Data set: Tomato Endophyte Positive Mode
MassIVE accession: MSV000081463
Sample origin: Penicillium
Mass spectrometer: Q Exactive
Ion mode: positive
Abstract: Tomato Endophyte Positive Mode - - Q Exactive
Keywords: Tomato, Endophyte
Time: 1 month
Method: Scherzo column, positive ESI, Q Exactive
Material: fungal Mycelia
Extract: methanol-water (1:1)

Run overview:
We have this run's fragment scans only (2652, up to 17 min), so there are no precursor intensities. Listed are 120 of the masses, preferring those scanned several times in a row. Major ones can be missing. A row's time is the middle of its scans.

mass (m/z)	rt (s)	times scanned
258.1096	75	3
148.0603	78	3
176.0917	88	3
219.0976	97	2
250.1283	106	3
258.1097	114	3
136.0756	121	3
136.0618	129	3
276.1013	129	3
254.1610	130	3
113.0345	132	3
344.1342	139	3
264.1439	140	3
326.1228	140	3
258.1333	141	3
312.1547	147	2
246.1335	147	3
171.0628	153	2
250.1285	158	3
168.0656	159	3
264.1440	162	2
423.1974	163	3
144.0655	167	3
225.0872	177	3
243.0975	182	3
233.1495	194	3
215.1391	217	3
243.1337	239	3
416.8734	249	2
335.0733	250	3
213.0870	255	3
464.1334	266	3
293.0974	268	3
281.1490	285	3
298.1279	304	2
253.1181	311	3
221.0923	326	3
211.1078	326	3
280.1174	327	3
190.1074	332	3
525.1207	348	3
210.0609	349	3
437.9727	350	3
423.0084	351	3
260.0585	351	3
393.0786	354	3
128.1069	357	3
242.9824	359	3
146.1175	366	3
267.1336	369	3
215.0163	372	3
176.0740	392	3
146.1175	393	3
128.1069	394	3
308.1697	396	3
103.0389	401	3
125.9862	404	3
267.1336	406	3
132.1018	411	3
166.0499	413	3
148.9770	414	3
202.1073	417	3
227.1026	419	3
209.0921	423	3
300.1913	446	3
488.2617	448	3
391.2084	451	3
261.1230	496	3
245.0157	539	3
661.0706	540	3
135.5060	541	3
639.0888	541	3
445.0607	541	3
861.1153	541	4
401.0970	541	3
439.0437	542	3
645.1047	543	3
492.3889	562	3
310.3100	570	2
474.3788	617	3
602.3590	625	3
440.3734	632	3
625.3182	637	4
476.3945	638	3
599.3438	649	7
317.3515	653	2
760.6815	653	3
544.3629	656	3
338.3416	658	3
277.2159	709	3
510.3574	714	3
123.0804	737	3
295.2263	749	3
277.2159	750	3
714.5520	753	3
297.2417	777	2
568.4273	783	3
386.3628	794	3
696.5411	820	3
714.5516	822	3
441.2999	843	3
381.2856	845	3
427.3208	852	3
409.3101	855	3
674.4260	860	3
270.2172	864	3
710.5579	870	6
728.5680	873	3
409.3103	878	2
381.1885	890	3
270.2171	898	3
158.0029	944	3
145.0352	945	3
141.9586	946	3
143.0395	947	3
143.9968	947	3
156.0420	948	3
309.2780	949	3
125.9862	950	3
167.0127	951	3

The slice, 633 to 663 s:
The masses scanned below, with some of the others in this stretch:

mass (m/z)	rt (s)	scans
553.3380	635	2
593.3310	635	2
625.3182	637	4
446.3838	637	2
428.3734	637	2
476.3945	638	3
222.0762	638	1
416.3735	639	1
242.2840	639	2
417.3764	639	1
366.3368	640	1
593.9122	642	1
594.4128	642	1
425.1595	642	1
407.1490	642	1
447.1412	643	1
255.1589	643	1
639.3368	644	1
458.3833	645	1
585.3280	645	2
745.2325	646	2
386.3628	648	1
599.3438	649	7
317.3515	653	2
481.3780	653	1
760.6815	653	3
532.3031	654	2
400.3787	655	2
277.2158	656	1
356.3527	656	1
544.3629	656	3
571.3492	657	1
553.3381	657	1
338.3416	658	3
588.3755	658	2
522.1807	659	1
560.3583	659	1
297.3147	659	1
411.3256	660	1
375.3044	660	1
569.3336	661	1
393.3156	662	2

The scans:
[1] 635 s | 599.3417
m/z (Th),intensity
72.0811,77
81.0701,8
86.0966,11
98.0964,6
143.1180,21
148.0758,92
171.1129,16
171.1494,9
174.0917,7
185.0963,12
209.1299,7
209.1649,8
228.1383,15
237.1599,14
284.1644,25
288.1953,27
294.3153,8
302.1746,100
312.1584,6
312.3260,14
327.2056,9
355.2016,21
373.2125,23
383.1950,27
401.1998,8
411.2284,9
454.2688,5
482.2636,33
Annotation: Ion formula probably C32H47N4O7+. Confidence 0.54.
Assigned peaks:
- 72.0811 C4H10N+
- 81.0701 C6H9+
- 86.0966 C5H12N+
- 98.0964 C6H12N+
- 143.1180 C7H15N2O+
- 148.0758 C9H10NO+
- 171.1129 C8H15N2O2+
- 171.1494 C9H19N2O+
- 174.0917 C11H12NO+
- 185.0963 C13H13O+
- 209.1649 C12H21N2O+
- 228.1383 C15H18NO+
- 237.1599 C13H21N2O2+
- 284.1644 C18H22NO2+
- 288.1953 C18H26NO2+
- 294.3153 C20H40N+
- 302.1746 C18H24NO3+
- 327.2056 C20H27N2O2+
- 355.2016 C21H27N2O3+
- 373.2125 C21H29N2O4+
- 383.1950 C22H27N2O4+
- 411.2284 C24H31N2O4+
- 454.2688 C26H36N3O4+
- 482.2636 C27H36N3O5+

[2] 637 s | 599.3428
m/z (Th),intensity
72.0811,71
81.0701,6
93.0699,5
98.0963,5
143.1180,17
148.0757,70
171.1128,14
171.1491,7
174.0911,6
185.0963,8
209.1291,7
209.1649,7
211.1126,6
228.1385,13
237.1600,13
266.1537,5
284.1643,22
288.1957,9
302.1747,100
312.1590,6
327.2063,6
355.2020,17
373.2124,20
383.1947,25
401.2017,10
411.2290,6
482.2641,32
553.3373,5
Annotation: Ion formula probably C32H47N4O7+. Confidence 0.54.
Assigned peaks:
- 72.0811 C4H10N+
- 81.0701 C6H9+
- 93.0699 C7H9+
- 98.0963 C6H12N+
- 143.1180 C7H15N2O+
- 148.0757 C9H10NO+
- 171.1128 C8H15N2O2+
- 171.1491 C9H19N2O+
- 174.0911 C11H12NO+
- 185.0963 C13H13O+
- 209.1291 C11H17N2O2+
- 209.1649 C12H21N2O+
- 211.1126 C15H15O+
- 228.1385 C15H18NO+
- 237.1600 C13H21N2O2+
- 266.1537 C18H20NO+
- 284.1643 C18H22NO2+
- 288.1957 C18H26NO2+
- 302.1747 C18H24NO3+
- 312.1590 C19H22NO3+
- 327.2063 C20H27N2O2+
- 355.2020 C21H27N2O3+
- 373.2124 C21H29N2O4+
- 383.1947 C19H29NO7+•
- 401.2017 C17H29N4O7+
- 411.2290 C24H31N2O4+
- 482.2641 C27H36N3O5+
- 553.3373 C31H45N4O5+

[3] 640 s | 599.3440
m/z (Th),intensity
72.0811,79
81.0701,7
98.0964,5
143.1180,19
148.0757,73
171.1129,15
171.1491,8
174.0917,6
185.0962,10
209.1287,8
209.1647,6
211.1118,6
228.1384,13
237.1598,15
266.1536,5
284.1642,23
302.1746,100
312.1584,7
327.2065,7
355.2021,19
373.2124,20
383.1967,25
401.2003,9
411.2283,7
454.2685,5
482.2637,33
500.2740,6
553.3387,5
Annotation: Ion formula probably C32H47N4O7+. Confidence 0.54.
Assigned peaks:
- 72.0811 C4H10N+
- 81.0701 C6H9+
- 98.0964 C6H12N+
- 143.1180 C7H15N2O+
- 148.0757 C9H10NO+
- 171.1129 C8H15N2O2+
- 171.1491 C9H19N2O+
- 174.0917 C11H12NO+
- 185.0962 C13H13O+
- 209.1287 C11H17N2O2+
- 209.1647 C12H21N2O+
- 211.1118 C15H15O+
- 228.1384 C15H18NO+
- 237.1598 C13H21N2O2+
- 266.1536 C18H20NO+
- 284.1642 C18H22NO2+
- 302.1746 C18H24NO3+
- 327.2065 C20H27N2O2+
- 355.2021 C21H27N2O3+
- 373.2124 C21H29N2O4+
- 383.1967 C22H27N2O4+
- 411.2283 C24H31N2O4+
- 454.2685 C26H36N3O4+
- 482.2637 C27H36N3O5+
- 500.2740 C27H38N3O6+
- 553.3387 C31H45N4O5+

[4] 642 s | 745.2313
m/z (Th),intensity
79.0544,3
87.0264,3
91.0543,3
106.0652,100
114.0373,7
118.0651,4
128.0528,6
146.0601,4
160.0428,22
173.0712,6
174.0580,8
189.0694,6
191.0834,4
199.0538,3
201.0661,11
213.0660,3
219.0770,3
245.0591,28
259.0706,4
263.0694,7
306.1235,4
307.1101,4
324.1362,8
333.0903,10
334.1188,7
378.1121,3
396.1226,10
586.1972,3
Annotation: C33H41N6O10S2+; most likely C33H40N6O10S2 as [M+H]+. No structure assigned. Confidence 0.80.
Assigned peaks:
- 106.0652 C7H8N+
- 114.0373 C5H8NS+
- 118.0651 C8H8N+
- 128.0528 C6H10NS+
- 146.0601 C9H8NO+
- 160.0428 C6H10NO2S+
- 173.0712 C10H9N2O+
- 174.0580 C7H12NO2S+
Possible structures for C33H40N6O10S2 [M+H]+ (probability):
- CC1(C)SC(C(NC(=O)C(NC(=O)C(NC(=O)C(NC=O)c2ccccc2)C2NC(C(=O)O)C(C)(C)S2)c2ccccc2)C(=O)O)NC1C(=O)O (in silico) 0.11
- CC1(C)SC(CN(C(=O)O)C(=O)C(NC(=O)C(NC(=O)C(NC=O)c2ccccc2)C2NC(C(=O)O)C(C)(C)S2)c2ccccc2)NC1C(=O)O (in silico) 0.05
- other 0.84

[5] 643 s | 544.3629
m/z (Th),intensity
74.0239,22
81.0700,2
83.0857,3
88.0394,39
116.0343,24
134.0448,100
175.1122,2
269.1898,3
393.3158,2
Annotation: Ion formula probably C32H50NO6+. Another ion of the same compound would help confirm this. Confidence 0.53.
Assigned peaks:
- 74.0239 C2H4NO2+
- 88.0394 C3H6NO2+
- 116.0343 C4H6NO3+
- 134.0448 C4H8NO4+

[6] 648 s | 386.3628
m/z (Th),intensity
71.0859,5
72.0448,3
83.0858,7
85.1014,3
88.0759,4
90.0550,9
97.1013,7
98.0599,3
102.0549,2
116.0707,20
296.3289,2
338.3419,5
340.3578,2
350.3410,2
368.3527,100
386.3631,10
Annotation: C23H48NO3+; most likely C23H47NO3 as [M+H]+. No structure assigned. Confidence 0.97. Class: Carboxylic acids and derivatives.
Assigned peaks:
- 71.0859 C5H11+
- 83.0858 C6H11+
- 88.0759 C4H10NO+
- 90.0550 C3H8NO2+
- 97.1013 C7H13+
- 116.0707 C5H10NO2+
- 338.3419 C22H44NO+
- 368.3527 C23H46NO2+
- 386.3631 C23H48NO3+ precursor

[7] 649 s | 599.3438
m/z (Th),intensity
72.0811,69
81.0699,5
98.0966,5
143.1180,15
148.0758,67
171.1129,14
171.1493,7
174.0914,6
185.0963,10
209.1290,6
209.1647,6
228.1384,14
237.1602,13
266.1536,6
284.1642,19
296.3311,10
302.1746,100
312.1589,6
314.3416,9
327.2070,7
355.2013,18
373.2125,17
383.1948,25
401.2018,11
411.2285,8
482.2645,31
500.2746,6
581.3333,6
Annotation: Ion formula probably C32H47N4O7+. Confidence 0.54.
Assigned peaks:
- 72.0811 C4H10N+
- 81.0699 C6H9+
- 98.0966 C6H12N+
- 143.1180 C7H15N2O+
- 148.0758 C9H10NO+
- 171.1129 C8H15N2O2+
- 171.1493 C9H19N2O+
- 174.0914 C11H12NO+
- 185.0963 C13H13O+
- 209.1290 C11H17N2O2+
- 209.1647 C12H21N2O+
- 228.1384 C15H18NO+
- 237.1602 C13H21N2O2+
- 266.1536 C18H20NO+
- 284.1642 C18H22NO2+
- 302.1746 C18H24NO3+
- 312.1589 C19H22NO3+
- 327.2070 C20H27N2O2+
- 355.2013 C21H27N2O3+
- 373.2125 C21H29N2O4+
- 383.1948 C19H29NO7+•
- 401.2018 C17H29N4O7+
- 411.2285 C24H31N2O4+
- 482.2645 C27H36N3O5+
- 500.2746 C27H38N3O6+
- 581.3333 C32H45N4O6+

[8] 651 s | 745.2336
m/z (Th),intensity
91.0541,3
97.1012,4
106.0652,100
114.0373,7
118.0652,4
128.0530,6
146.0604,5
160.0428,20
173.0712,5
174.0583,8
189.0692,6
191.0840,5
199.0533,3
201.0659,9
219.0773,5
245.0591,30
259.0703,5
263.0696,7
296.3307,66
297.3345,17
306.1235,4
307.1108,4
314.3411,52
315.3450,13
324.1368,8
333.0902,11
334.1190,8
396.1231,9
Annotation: C33H41N6O10S2+; most likely C33H40N6O10S2 as [M+H]+. No structure assigned. Confidence 0.76.
Assigned peaks:
- 106.0652 C7H8N+
- 114.0373 C5H8NS+
- 118.0652 C8H8N+
- 128.0530 C6H10NS+
- 146.0604 C9H8NO+
- 160.0428 C6H10NO2S+
- 173.0712 C10H9N2O+
- 174.0583 C7H12NO2S+
- 219.0773 C11H11N2O3+
- 324.1368 C15H22N3O3S+
Possible structures for C33H40N6O10S2 [M+H]+ (probability):
- CC1(C)SC(C(NC(=O)C(NC(=O)C(NC(=O)C(NC=O)c2ccccc2)C2NC(C(=O)O)C(C)(C)S2)c2ccccc2)C(=O)O)NC1C(=O)O (in silico) 0.11
- CC1(C)SC(CN(C(=O)O)C(=O)C(NC(=O)C(NC(=O)C(NC=O)c2ccccc2)C2NC(C(=O)O)C(C)(C)S2)c2ccccc2)NC1C(=O)O (in silico) 0.05
- other 0.84

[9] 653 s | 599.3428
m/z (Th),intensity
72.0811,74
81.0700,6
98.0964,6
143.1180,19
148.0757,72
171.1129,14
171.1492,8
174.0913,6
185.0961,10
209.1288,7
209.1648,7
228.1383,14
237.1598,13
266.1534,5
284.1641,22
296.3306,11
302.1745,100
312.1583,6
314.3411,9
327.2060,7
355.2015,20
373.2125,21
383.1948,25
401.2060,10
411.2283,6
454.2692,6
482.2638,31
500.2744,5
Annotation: Ion formula probably C32H47N4O7+. Confidence 0.54.
Assigned peaks:
- 72.0811 C4H10N+
- 81.0700 C6H9+
- 98.0964 C6H12N+
- 143.1180 C7H15N2O+
- 148.0757 C9H10NO+
- 171.1129 C8H15N2O2+
- 171.1492 C9H19N2O+
- 174.0913 C11H12NO+
- 185.0961 C13H13O+
- 209.1288 C11H17N2O2+
- 209.1648 C12H21N2O+
- 228.1383 C15H18NO+
- 237.1598 C13H21N2O2+
- 266.1534 C18H20NO+
- 284.1641 C18H22NO2+
- 302.1745 C18H24NO3+
- 327.2060 C20H27N2O2+
- 355.2015 C21H27N2O3+
- 373.2125 C21H29N2O4+
- 383.1948 C19H29NO7+•
- 401.2060 C22H29N2O5+
- 411.2283 C24H31N2O4+
- 454.2692 C26H36N3O4+
- 482.2638 C27H36N3O5+
- 500.2744 C27H38N3O6+

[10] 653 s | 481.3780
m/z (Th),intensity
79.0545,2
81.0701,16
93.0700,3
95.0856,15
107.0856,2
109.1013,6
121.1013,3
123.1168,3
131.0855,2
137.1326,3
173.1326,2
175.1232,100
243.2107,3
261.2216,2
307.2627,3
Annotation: Formula candidates: C31H49N2O2+, score 0.55. Under C31H49N2O2+: assigned product ions: 175.1232 C11H15N2+, 109.1013 C8H13+, 95.0856 C7H11+, 81.0701 C6H9+. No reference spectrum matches.

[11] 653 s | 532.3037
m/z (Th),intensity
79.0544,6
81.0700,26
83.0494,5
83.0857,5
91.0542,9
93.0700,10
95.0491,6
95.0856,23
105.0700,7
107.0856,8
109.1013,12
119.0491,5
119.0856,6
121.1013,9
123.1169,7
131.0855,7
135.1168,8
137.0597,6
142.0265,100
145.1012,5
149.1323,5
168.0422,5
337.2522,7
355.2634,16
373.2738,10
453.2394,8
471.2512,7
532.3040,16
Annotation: C26H47NO8P+; most likely C26H46NO8P as [M+H]+. No structure assigned. Confidence 0.82.
Assigned peaks:
- 79.0544 C6H7+
- 81.0700 C6H9+
- 83.0494 C5H7O+
- 83.0857 C6H11+
- 91.0542 C7H7+
- 93.0700 C7H9+
- 95.0491 C6H7O+
- 95.0856 C7H11+
- 105.0700 C8H9+
- 107.0856 C8H11+
- 109.1013 C8H13+
- 119.0491 C8H7O+
- 119.0856 C9H11+
- 121.1013 C9H13+
- 123.1169 C9H15+
- 131.0855 C10H11+
- 135.1168 C10H15+
- 137.0597 C8H9O2+
- 142.0265 C2H9NO4P+
- 145.1012 C11H13+
- 149.1323 C11H17+
- 168.0422 C4H11NO4P+
- 337.2522 C24H33O+
- 355.2634 C24H35O2+
- 373.2738 C24H37O3+
- 453.2394 C24H38O6P+
- 471.2512 C24H40O7P+
- 532.3040 C26H47NO8P+ precursor
Possible structures (probability):
- CC1CCCC=CCCCCCCCCC(O)CC2OC2C(OP(=O)(O)OCCN)CC=CC(=O)O1 as [M+H]+ (in silico) 0.10
- JBIR-19, CC1CCCC=CCCCCCCCCC(O)C(O)C2OC2C(OP(=O)(O)OCCN)CCCC(=O)O1 as [M+H-H2O]+ 0.04
- CC1CCCC=CCCCCCCCCCC(O)C2OC2C(OP(=O)(O)OCCN)CC=CC(=O)O1 as [M+H]+ (in silico) 0.03
- other 0.83

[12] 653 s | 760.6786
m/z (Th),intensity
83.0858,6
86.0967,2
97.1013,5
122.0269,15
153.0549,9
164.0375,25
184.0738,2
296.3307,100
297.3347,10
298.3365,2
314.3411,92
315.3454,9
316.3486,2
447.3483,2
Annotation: By mass alone: 153.0549 C8H9O3+, 83.0858 C6H11+. No confident formula. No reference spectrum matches.

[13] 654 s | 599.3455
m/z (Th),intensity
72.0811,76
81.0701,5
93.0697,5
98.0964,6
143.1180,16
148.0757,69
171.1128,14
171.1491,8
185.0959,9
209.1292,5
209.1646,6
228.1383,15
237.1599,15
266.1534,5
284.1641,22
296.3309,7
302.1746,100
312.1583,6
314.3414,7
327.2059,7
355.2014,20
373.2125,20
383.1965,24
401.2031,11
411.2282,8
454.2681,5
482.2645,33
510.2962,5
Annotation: Ion formula probably C32H47N4O7+. Confidence 0.54.
Assigned peaks:
- 72.0811 C4H10N+
- 81.0701 C6H9+
- 93.0697 C7H9+
- 98.0964 C6H12N+
- 143.1180 C7H15N2O+
- 148.0757 C9H10NO+
- 171.1128 C8H15N2O2+
- 171.1491 C9H19N2O+
- 185.0959 C13H13O+
- 209.1292 C11H17N2O2+
- 209.1646 C12H21N2O+
- 228.1383 C15H18NO+
- 237.1599 C13H21N2O2+
- 266.1534 C18H20NO+
- 284.1641 C18H22NO2+
- 302.1746 C18H24NO3+
- 327.2059 C20H27N2O2+
- 355.2014 C21H27N2O3+
- 373.2125 C21H29N2O4+
- 383.1965 C22H27N2O4+
- 401.2031 C17H29N4O7+
- 411.2282 C24H31N2O4+
- 482.2645 C27H36N3O5+
- 510.2962 C29H40N3O5+

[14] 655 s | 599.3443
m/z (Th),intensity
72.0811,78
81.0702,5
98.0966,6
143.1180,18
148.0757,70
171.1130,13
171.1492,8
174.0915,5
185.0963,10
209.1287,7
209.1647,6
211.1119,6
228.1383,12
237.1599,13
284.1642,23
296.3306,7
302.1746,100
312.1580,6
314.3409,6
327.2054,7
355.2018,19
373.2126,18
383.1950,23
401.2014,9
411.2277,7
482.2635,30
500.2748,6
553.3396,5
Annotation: Ion formula probably C32H47N4O7+. Confidence 0.54.
Assigned peaks:
- 72.0811 C4H10N+
- 81.0702 C6H9+
- 98.0966 C6H12N+
- 143.1180 C7H15N2O+
- 148.0757 C9H10NO+
- 171.1130 C8H15N2O2+
- 171.1492 C9H19N2O+
- 174.0915 C11H12NO+
- 185.0963 C13H13O+
- 209.1287 C11H17N2O2+
- 209.1647 C12H21N2O+
- 211.1119 C15H15O+
- 228.1383 C15H18NO+
- 237.1599 C13H21N2O2+
- 284.1642 C18H22NO2+
- 302.1746 C18H24NO3+
- 327.2054 C20H27N2O2+
- 355.2018 C21H27N2O3+
- 373.2126 C21H29N2O4+
- 383.1950 C22H27N2O4+
- 411.2277 C24H31N2O4+
- 482.2635 C27H36N3O5+
- 500.2748 C27H38N3O6+
- 553.3396 C31H45N4O5+

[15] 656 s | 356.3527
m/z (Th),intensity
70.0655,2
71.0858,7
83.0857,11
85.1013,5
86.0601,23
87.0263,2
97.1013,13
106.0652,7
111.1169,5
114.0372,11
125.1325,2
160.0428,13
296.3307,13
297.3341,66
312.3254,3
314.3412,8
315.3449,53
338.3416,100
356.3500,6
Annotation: Composition C22H46NO2+; not identified further. Confidence 0.94.
Assigned peaks:
- 71.0858 C5H11+
- 83.0857 C6H11+
- 85.1013 C6H13+
- 86.0601 C4H8NO+
- 97.1013 C7H13+
- 111.1169 C8H15+
- 296.3307 C20H42N+
- 314.3412 C20H44NO+
- 338.3416 C22H44NO+
- 356.3500 C22H46NO2+ precursor

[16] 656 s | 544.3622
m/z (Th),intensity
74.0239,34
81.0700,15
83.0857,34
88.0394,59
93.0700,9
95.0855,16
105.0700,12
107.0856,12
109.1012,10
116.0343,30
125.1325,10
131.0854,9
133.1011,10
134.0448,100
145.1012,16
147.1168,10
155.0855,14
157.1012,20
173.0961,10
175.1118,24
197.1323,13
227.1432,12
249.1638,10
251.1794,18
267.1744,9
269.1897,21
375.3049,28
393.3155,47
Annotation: Ion formula probably C32H50NO6+. Confidence 0.53.
Assigned peaks:
- 74.0239 C2H4NO2+
- 81.0700 C6H9+
- 83.0857 C6H11+
- 88.0394 C3H6NO2+
- 93.0700 C7H9+
- 95.0855 C7H11+
- 105.0700 C8H9+
- 107.0856 C8H11+
- 109.1012 C8H13+
- 116.0343 C4H6NO3+
- 125.1325 C9H17+
- 131.0854 C10H11+
- 133.1011 C10H13+
- 134.0448 C4H8NO4+
- 145.1012 C11H13+
- 147.1168 C11H15+
- 155.0855 C12H11+
- 157.1012 C12H13+
- 173.0961 C12H13O+
- 175.1118 C12H15O+
- 197.1323 C15H17+
- 227.1432 C16H19O+
- 249.1638 C19H21+
- 251.1794 C19H23+
- 267.1744 C19H23O+
- 269.1897 C19H25O+
- 375.3049 C28H39+
- 393.3155 C28H41O+

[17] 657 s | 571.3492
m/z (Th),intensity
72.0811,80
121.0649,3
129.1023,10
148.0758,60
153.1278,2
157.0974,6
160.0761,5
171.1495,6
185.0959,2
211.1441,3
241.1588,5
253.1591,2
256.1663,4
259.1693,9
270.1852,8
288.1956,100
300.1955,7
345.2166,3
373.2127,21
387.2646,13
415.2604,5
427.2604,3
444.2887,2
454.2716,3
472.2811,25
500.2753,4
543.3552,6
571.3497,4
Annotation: By mass alone: 171.1495 C9H19N2O+, 157.0974 C7H13N2O2+, 129.1023 C6H13N2O+, 72.0811 C4H10N+. Formula candidates: C31H47N4O6+, score 0.35. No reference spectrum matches.

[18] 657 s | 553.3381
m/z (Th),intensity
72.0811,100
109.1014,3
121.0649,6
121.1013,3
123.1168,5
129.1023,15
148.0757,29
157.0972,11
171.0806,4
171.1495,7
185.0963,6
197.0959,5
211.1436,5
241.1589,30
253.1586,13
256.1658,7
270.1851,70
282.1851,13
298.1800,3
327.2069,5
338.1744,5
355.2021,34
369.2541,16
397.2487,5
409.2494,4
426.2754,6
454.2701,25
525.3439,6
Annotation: By mass alone: 171.1495 C9H19N2O+, 157.0972 C7H13N2O2+, 129.1023 C6H13N2O+, 121.0649 C8H9O+, 72.0811 C4H10N+. Formula candidates: C31H45N4O5+, score 0.17. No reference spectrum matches.

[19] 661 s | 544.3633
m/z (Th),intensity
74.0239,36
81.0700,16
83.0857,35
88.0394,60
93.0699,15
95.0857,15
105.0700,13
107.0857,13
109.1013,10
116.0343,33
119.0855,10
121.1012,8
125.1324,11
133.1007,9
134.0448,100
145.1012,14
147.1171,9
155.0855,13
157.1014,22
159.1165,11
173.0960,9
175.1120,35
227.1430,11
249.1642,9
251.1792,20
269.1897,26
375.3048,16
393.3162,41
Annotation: Ion formula probably C32H50NO6+. Confidence 0.53.
Assigned peaks:
- 74.0239 C2H4NO2+
- 81.0700 C6H9+
- 83.0857 C6H11+
- 88.0394 C3H6NO2+
- 93.0699 C7H9+
- 95.0857 C7H11+
- 105.0700 C8H9+
- 107.0857 C8H11+
- 109.1013 C8H13+
- 116.0343 C4H6NO3+
- 119.0855 C9H11+
- 121.1012 C9H13+
- 125.1324 C9H17+
- 133.1007 C10H13+
- 134.0448 C4H8NO4+
- 145.1012 C11H13+
- 147.1171 C11H15+
- 155.0855 C12H11+
- 157.1014 C12H13+
- 159.1165 C12H15+
- 173.0960 C12H13O+
- 175.1120 C12H15O+
- 227.1430 C16H19O+
- 249.1642 C19H21+
- 251.1792 C19H23+
- 269.1897 C19H25O+
- 375.3048 C28H39+
- 393.3162 C28H41O+

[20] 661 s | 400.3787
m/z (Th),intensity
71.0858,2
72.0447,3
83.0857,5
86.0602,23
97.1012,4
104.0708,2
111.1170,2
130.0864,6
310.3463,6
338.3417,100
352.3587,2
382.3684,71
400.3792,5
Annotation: C24H50NO3+; most likely C24H49NO3 as [M+H]+. No structure assigned. Confidence 0.94.
Assigned peaks:
- 83.0857 C6H11+
- 86.0602 C4H8NO+
- 97.1012 C7H13+
- 130.0864 C6H12NO2+
- 310.3463 C21H44N+
- 338.3417 C22H44NO+
- 382.3684 C24H48NO2+
- 400.3792 C24H50NO3+ precursor

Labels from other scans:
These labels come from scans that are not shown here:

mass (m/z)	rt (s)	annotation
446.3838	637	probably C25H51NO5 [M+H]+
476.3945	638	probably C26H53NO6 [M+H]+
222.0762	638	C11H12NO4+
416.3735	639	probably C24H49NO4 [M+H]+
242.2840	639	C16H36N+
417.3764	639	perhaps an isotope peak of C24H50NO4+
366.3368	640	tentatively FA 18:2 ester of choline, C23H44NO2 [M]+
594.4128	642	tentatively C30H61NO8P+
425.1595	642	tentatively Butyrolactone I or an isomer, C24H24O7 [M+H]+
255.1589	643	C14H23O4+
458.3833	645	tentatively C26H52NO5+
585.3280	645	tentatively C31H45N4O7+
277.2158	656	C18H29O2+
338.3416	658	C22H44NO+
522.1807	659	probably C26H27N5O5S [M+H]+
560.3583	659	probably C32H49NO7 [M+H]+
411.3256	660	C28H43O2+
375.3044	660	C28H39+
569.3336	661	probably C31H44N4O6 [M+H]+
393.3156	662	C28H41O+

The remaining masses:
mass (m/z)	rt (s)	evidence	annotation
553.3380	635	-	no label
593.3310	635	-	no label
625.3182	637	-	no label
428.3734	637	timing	probably [M+H-H2O]+ of the molecule that gives 446.3838 (C25H51NO5)
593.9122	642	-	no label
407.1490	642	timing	probably [M+H-H2O]+ of the molecule that gives 425.1595 (tentatively Butyrolactone I or an isomer)
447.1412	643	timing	probably [M+Na]+ of the molecule that gives 425.1595 (tentatively Butyrolactone I or an isomer)
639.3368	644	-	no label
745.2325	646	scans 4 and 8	probably C33H40N6O10S2 [M+H]+
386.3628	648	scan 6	probably C23H47NO3 [M+H]+
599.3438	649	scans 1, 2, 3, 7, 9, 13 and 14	tentatively C32H47N4O7+
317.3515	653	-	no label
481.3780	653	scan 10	no label
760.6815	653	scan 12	no label
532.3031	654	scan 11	probably C26H46NO8P [M+H]+
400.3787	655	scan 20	probably C24H49NO3 [M+H]+
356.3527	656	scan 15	C22H46NO2+
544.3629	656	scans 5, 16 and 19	tentatively C32H50NO6+
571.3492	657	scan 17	no label
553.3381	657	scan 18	no label
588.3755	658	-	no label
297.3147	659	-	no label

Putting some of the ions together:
- At 637 s, 2 masses probably come from one molecule, C25H51NO5: 446.3838 [M+H]+ and 428.3734 [M+H-H2O]+.
- At 642 s, 3 masses probably come from one molecule, tentatively Butyrolactone I or an isomer (C24H24O7): 425.1595 [M+H]+, 447.1412 [M+Na]+ and 407.1490 [M+H-H2O]+.